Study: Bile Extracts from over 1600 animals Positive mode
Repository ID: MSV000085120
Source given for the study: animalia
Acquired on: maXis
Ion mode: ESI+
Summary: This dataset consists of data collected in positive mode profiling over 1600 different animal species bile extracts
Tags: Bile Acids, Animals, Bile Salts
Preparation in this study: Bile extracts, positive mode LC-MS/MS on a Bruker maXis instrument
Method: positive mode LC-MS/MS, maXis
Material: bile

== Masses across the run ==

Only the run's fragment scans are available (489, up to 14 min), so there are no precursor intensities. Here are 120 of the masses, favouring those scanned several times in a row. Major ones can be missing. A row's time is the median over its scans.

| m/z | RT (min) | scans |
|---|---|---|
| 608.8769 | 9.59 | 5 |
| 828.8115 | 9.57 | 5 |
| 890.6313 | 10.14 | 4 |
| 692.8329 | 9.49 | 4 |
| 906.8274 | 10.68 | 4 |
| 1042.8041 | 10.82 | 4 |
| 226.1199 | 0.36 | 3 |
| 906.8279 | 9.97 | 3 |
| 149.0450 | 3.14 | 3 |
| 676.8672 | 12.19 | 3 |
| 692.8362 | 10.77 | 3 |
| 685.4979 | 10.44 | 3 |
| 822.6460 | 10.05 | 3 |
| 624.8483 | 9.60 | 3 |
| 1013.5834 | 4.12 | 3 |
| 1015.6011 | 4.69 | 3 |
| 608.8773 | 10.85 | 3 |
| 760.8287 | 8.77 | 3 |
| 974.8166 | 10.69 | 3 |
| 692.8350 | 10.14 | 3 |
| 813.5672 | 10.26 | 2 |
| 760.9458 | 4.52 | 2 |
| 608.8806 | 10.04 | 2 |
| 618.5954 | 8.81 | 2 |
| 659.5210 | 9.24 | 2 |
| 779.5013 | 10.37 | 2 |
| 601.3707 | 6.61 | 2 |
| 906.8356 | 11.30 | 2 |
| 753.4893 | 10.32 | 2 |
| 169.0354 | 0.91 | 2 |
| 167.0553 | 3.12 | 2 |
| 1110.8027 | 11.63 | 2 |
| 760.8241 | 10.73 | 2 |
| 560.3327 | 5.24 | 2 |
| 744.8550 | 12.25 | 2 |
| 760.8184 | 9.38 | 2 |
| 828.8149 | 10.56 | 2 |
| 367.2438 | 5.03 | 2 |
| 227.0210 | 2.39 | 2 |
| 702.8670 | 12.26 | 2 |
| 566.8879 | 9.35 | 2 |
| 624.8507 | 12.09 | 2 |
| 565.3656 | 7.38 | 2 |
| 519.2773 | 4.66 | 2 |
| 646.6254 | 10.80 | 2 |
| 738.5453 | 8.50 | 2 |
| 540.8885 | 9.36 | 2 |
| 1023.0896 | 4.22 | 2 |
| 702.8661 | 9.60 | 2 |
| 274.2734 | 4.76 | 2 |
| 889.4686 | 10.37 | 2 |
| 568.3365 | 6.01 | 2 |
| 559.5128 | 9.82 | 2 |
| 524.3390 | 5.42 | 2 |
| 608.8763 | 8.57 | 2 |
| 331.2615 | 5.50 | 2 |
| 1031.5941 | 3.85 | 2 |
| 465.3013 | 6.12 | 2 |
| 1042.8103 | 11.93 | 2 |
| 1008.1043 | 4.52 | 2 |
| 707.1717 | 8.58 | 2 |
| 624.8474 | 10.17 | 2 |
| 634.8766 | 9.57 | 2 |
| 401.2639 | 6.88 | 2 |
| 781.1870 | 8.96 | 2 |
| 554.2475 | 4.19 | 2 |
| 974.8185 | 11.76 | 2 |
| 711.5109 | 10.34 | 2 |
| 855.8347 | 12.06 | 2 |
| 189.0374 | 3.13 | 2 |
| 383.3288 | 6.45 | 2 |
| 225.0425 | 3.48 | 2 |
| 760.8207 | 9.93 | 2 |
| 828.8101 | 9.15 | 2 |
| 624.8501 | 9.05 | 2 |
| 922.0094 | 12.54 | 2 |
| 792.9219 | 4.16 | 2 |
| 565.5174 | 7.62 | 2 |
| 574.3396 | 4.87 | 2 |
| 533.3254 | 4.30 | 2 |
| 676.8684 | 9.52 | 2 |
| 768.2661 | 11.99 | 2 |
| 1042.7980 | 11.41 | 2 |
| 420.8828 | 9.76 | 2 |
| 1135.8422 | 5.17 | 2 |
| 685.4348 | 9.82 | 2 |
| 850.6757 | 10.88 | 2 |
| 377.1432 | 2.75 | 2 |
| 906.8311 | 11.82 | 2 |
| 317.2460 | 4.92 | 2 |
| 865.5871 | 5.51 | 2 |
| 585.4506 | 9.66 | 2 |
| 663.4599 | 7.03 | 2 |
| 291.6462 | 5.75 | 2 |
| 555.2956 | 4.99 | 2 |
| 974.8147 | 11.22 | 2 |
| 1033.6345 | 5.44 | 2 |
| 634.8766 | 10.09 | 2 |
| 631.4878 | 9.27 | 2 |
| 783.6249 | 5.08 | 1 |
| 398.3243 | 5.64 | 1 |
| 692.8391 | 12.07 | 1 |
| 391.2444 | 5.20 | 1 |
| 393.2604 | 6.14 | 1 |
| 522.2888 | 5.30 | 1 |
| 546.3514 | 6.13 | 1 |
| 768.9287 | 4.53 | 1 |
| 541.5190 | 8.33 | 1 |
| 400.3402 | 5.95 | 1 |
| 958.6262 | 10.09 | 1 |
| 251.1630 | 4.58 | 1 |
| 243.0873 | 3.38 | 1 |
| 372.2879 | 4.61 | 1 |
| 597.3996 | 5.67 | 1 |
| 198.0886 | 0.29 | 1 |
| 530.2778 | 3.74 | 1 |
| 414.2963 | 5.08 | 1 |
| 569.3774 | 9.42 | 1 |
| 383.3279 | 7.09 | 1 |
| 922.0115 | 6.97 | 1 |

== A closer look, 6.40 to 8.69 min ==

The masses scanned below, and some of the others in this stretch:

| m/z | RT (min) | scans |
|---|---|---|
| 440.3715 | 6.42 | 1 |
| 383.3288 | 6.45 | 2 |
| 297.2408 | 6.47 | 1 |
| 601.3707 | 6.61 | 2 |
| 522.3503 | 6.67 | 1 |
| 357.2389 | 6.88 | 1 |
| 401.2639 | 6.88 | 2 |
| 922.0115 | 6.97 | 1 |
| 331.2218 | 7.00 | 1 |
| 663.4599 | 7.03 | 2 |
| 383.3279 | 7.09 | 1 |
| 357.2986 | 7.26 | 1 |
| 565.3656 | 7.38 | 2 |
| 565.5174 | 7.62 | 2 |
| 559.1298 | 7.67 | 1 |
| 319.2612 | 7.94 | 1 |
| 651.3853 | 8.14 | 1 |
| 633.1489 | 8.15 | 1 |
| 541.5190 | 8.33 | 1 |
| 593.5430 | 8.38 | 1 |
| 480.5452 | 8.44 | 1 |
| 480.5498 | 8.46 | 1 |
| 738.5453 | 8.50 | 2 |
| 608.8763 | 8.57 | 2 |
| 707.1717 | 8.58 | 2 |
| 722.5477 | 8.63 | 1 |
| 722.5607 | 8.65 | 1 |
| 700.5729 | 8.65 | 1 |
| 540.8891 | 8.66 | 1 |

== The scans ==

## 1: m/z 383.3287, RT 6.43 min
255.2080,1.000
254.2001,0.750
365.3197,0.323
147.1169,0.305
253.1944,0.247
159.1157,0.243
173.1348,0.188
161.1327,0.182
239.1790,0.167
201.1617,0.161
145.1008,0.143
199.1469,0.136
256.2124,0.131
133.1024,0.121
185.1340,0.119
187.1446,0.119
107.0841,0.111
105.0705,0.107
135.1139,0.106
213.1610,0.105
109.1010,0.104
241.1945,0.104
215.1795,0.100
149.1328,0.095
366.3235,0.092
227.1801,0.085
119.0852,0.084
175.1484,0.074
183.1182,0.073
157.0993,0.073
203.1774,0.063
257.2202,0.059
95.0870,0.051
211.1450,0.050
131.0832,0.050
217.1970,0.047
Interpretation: Composition C27H43O+; not identified further. (p = 1.00). Class: Steroids and steroid derivatives.
Fragment ions: 365.3197 C27H41+; 255.2080 C19H27+; 253.1944 C19H25+; 241.1945 C18H25+; 239.1790 C18H23+; 227.1801 C17H23+; 215.1795 C16H23+; 203.1774 C15H23+; 201.1617 C15H21+; 199.1469 C15H19+; 185.1340 C14H17+; 183.1182 C14H15+; 175.1484 C13H19+; 161.1327 C12H17+; 159.1157 C12H15+; 149.1328 C11H17+; 147.1169 C11H15+; 145.1008 C11H13+; 133.1024 C10H13+; 119.0852 C9H11+; 109.1010 C8H13+; 107.0841 C8H11+; 105.0705 C8H9+; 95.0870 C7H11+

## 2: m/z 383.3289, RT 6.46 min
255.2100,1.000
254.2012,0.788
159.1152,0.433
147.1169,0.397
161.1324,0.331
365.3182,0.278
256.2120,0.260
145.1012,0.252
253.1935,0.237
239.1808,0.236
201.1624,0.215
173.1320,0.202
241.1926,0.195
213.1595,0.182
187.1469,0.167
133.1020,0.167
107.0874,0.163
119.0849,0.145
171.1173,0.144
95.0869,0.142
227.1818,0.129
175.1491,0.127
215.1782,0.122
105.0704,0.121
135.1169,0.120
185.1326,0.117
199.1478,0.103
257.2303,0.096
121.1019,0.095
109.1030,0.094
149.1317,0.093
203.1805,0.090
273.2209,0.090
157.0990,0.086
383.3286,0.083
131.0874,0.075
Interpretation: Composition C27H43O+; not identified further. (p = 1.00).
Fragment ions: 383.3286 precursor; 365.3182 C27H41+; 273.2209 C19H29O+; 255.2100 C19H27+; 253.1935 C19H25+; 241.1926 C18H25+; 239.1808 C18H23+; 215.1782 C16H23+; 203.1805 C15H23+; 201.1624 C15H21+; 199.1478 C15H19+; 187.1469 C14H19+; 185.1326 C14H17+; 175.1491 C13H19+; 173.1320 C13H17+; 171.1173 C13H15+; 161.1324 C12H17+; 159.1152 C12H15+; 149.1317 C11H17+; 147.1169 C11H15+; 145.1012 C11H13+; 135.1169 C10H15+; 133.1020 C10H13+; 121.1019 C9H13+; 119.0849 C9H11+; 105.0704 C8H9+; 95.0869 C7H11+

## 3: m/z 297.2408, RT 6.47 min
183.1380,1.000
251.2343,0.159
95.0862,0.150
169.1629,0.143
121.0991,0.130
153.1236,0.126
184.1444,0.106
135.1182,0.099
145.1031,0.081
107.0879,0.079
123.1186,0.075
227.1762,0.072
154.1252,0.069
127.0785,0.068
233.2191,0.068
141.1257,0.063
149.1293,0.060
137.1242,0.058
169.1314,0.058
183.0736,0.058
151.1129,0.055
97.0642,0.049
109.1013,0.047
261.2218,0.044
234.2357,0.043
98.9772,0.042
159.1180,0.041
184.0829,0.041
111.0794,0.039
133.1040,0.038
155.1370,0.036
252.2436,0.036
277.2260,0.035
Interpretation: Ion C18H33O3+, likely [M+H]+ of C18H32O3; structure open. (p = 0.79).
Fragment ions: 261.2218 C18H29O+; 251.2343 C17H31O+; 183.1380 C11H19O2+; 159.1180 C12H15+; 151.1129 C10H15O+; 141.1257 C9H17O+; 135.1182 C10H15+; 109.1013 C8H13+; 97.0642 C6H9O+; 95.0862 C7H11+

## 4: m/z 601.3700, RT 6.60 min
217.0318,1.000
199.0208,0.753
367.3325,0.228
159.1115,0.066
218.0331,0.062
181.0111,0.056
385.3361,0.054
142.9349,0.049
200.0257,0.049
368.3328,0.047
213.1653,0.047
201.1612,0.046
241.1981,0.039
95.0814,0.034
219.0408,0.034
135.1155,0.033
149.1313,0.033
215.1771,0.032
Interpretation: Ion C33H54NaO8+, likely [M+Na]+ of C33H54O8; structure open. (p = 0.89). Class: Steroids and steroid derivatives.
Fragment ions: 217.0318 C6H10NaO7+; 213.1653 C16H21+; 199.0208 C6H8NaO6+; 181.0111 C6H6NaO5+

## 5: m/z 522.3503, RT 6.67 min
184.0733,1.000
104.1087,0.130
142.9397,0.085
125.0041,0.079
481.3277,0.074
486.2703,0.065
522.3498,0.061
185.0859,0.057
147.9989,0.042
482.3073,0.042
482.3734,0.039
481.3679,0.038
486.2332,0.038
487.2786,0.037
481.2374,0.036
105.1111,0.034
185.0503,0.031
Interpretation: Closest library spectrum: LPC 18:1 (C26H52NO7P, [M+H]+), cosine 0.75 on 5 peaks; too weak to name it. No formula scored well.

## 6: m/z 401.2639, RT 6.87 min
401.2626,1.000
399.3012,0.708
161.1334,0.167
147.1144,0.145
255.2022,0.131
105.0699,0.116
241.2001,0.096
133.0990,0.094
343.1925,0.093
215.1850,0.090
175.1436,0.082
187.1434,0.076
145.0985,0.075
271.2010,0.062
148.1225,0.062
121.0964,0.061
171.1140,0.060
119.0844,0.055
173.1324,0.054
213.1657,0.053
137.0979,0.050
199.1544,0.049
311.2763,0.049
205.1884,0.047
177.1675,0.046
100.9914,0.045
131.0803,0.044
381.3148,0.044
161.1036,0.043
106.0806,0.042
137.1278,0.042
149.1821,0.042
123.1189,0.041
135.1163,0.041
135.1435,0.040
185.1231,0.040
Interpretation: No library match. No formula scored well. Low-mass fragments fit 131.0803 C5H11N2O2+, 105.0699 C8H9+.

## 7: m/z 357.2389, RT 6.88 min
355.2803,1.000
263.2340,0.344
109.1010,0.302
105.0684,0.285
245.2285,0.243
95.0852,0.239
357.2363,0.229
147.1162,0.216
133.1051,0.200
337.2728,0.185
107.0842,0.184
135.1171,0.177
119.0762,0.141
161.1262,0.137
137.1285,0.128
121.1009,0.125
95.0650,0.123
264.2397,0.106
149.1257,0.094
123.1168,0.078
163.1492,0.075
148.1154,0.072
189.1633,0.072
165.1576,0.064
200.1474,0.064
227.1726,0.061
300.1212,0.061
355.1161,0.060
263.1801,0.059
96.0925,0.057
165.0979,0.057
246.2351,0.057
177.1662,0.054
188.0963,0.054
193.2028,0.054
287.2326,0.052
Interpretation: Tentative composition C23H33O3+. A better scan would help confirm this. Much of the strong signal is not assigned to this ion.

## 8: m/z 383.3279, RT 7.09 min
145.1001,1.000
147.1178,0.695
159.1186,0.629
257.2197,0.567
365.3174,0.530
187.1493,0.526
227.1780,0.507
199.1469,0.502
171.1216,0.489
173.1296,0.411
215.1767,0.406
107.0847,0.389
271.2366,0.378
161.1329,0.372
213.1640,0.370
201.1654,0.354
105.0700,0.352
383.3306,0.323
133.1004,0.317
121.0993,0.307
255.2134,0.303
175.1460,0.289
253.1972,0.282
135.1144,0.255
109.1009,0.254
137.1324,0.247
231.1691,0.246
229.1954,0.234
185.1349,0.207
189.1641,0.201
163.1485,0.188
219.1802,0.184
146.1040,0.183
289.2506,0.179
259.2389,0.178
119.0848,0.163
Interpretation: Composition C27H43O+; not identified further. (p = 1.00). Class: Steroids and steroid derivatives.
Fragment ions: 383.3306 precursor; 365.3174 C27H41+; 289.2506 C20H33O+; 253.1972 C19H25+; 229.1954 C17H25+; 227.1780 C17H23+; 213.1640 C16H21+; 201.1654 C15H21+; 199.1469 C15H19+; 189.1641 C14H21+; 187.1493 C14H19+; 163.1485 C12H19+; 161.1329 C12H17+; 147.1178 C11H15+; 145.1001 C11H13+; 137.1324 C10H17+; 133.1004 C10H13+; 119.0848 C9H11+; 109.1009 C8H13+; 107.0847 C8H11+; 105.0700 C8H9+

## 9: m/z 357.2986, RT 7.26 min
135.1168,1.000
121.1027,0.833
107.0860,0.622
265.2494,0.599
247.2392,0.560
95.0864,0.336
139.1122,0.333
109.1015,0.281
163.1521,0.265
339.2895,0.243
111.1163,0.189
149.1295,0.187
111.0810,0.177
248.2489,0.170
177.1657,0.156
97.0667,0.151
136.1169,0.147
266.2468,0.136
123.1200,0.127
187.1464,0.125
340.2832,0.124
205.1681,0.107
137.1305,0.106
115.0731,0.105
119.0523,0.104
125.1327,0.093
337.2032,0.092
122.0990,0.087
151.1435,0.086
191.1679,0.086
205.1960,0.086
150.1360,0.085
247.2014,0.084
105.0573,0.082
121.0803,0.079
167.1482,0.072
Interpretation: Ion C21H41O4+, likely [M+H]+ of C21H40O4; structure open.

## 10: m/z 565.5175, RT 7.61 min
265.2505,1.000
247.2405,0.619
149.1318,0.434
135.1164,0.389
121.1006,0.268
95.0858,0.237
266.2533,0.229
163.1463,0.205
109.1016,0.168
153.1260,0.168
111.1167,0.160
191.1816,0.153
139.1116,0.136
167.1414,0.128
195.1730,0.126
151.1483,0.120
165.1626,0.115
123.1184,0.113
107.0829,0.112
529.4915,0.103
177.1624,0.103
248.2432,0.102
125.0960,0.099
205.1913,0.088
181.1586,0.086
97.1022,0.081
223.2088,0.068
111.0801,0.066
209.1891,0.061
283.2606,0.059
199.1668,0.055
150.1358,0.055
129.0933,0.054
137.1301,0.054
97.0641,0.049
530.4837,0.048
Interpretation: Composition C36H69O4+; not identified further. (p = 1.00). Class: Fatty Acyls.
Fragment ions: 283.2606 C18H35O2+; 265.2505 C18H33O+; 247.2405 C18H31+; 209.1891 C14H25O+; 195.1730 C13H23O+; 181.1586 C12H21O+; 177.1624 C13H21+; 167.1414 C11H19O+; 165.1626 C12H21+; 153.1260 C10H17O+; 151.1483 C11H19+; 149.1318 C11H17+; 139.1116 C9H15O+; 135.1164 C10H15+; 125.0960 C8H13O+; 121.1006 C9H13+; 111.1167 C8H15+; 111.0801 C7H11O+; 109.1016 C8H13+; 97.1022 C7H13+; 97.0641 C6H9O+; 95.0858 C7H11+

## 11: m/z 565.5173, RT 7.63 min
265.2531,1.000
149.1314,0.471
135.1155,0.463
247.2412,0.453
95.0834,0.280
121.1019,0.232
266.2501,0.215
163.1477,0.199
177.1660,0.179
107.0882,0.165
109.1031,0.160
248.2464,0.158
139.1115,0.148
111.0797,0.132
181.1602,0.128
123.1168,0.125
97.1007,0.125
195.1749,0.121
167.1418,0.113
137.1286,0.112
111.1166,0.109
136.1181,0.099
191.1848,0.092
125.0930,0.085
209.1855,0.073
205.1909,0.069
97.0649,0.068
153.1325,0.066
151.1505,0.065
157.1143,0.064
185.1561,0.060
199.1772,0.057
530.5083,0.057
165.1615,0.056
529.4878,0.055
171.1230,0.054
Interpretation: Composition C36H69O4+; not identified further. (p = 1.00).
Fragment ions: 265.2531 C18H33O+; 247.2412 C18H31+; 195.1749 C13H23O+; 181.1602 C12H21O+; 167.1418 C11H19O+; 163.1477 C12H19+; 149.1314 C11H17+; 139.1115 C9H15O+; 135.1155 C10H15+; 123.1168 C9H15+; 121.1019 C9H13+; 111.1166 C8H15+; 111.0797 C7H11O+; 97.1007 C7H13+; 97.0649 C6H9O+

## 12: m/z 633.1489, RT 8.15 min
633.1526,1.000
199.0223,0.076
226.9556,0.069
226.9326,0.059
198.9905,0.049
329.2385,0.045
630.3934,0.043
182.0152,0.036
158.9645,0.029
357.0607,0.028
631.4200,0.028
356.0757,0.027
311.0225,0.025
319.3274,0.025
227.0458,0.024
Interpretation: Reads as siloxane background ion. A better scan would help confirm this. (p = 0.93)

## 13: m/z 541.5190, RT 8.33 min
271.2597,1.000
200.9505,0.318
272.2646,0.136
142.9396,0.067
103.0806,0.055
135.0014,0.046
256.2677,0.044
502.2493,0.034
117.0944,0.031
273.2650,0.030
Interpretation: Tentative composition C34H69O4+. Another ion of the same compound would help confirm this. Much of the strong signal is not assigned to this ion.

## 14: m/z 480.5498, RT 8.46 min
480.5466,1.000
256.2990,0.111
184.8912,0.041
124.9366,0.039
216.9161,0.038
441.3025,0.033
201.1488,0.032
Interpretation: Tentative composition C33H70N+.

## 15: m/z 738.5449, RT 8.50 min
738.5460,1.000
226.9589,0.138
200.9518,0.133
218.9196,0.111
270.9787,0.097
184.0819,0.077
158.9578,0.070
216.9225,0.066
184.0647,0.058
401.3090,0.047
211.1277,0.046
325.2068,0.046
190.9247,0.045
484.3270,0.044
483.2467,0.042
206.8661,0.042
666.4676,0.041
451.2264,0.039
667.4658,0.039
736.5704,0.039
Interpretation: Tentative composition C42H77NO7P+. A better scan would help confirm this.

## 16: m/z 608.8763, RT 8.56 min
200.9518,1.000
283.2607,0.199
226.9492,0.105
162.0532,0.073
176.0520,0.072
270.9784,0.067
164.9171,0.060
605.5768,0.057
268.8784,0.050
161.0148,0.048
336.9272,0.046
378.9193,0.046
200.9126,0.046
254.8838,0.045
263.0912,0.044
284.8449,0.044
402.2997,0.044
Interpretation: Reads as inorganic or metal-containing ion. (p = 0.80)

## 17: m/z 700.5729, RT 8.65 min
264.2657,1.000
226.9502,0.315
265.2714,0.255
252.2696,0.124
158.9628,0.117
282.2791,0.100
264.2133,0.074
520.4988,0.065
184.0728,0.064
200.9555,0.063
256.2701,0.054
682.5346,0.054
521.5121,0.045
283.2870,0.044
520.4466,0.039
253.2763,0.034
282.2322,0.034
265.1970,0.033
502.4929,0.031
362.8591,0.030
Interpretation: [M+H]+ of HexCer 18:1;O2/16:0, C40H77NO8 (rule-based lipid annotation).
Fragment ions: 521.5121 C38H65+; 282.2791 C18H36NO+; 252.2696 C17H34N+

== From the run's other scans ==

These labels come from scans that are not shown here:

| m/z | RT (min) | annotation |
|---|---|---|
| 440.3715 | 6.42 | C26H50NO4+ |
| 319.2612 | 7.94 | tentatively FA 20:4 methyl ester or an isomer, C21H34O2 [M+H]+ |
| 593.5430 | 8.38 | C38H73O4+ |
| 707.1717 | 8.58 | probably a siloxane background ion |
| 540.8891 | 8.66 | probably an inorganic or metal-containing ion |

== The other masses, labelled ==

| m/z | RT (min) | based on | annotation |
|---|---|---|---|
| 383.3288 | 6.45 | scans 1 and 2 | C27H43O+ |
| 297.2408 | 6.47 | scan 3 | probably C18H32O3 [M+H]+ |
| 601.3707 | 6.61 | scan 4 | probably C33H54O8 [M+Na]+ |
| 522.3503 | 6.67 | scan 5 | unlabelled |
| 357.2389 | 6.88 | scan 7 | tentatively C23H33O3+ (the spectrum may be mixed) |
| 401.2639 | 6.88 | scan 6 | unlabelled |
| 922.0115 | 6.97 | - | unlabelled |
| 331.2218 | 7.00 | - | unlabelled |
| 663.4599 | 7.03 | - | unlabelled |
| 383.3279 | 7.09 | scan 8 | C27H43O+ |
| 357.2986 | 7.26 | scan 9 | probably C21H40O4 [M+H]+ |
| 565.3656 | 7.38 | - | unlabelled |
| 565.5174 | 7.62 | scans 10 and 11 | C36H69O4+ |
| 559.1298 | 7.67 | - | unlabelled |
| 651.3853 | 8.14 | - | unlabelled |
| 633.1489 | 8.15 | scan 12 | probably a siloxane background ion |
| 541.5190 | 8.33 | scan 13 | tentatively C34H69O4+ (the spectrum may be mixed) |
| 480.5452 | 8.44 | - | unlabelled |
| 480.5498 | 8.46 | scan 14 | tentatively C33H70N+ |
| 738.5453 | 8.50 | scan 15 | tentatively C42H77NO7P+ |
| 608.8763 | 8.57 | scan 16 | probably an inorganic or metal-containing ion |
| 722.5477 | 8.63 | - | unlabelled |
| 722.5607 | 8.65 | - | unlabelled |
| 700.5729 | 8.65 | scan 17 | HexCer 18:1;O2/16:0, C40H77NO8 [M+H]+ |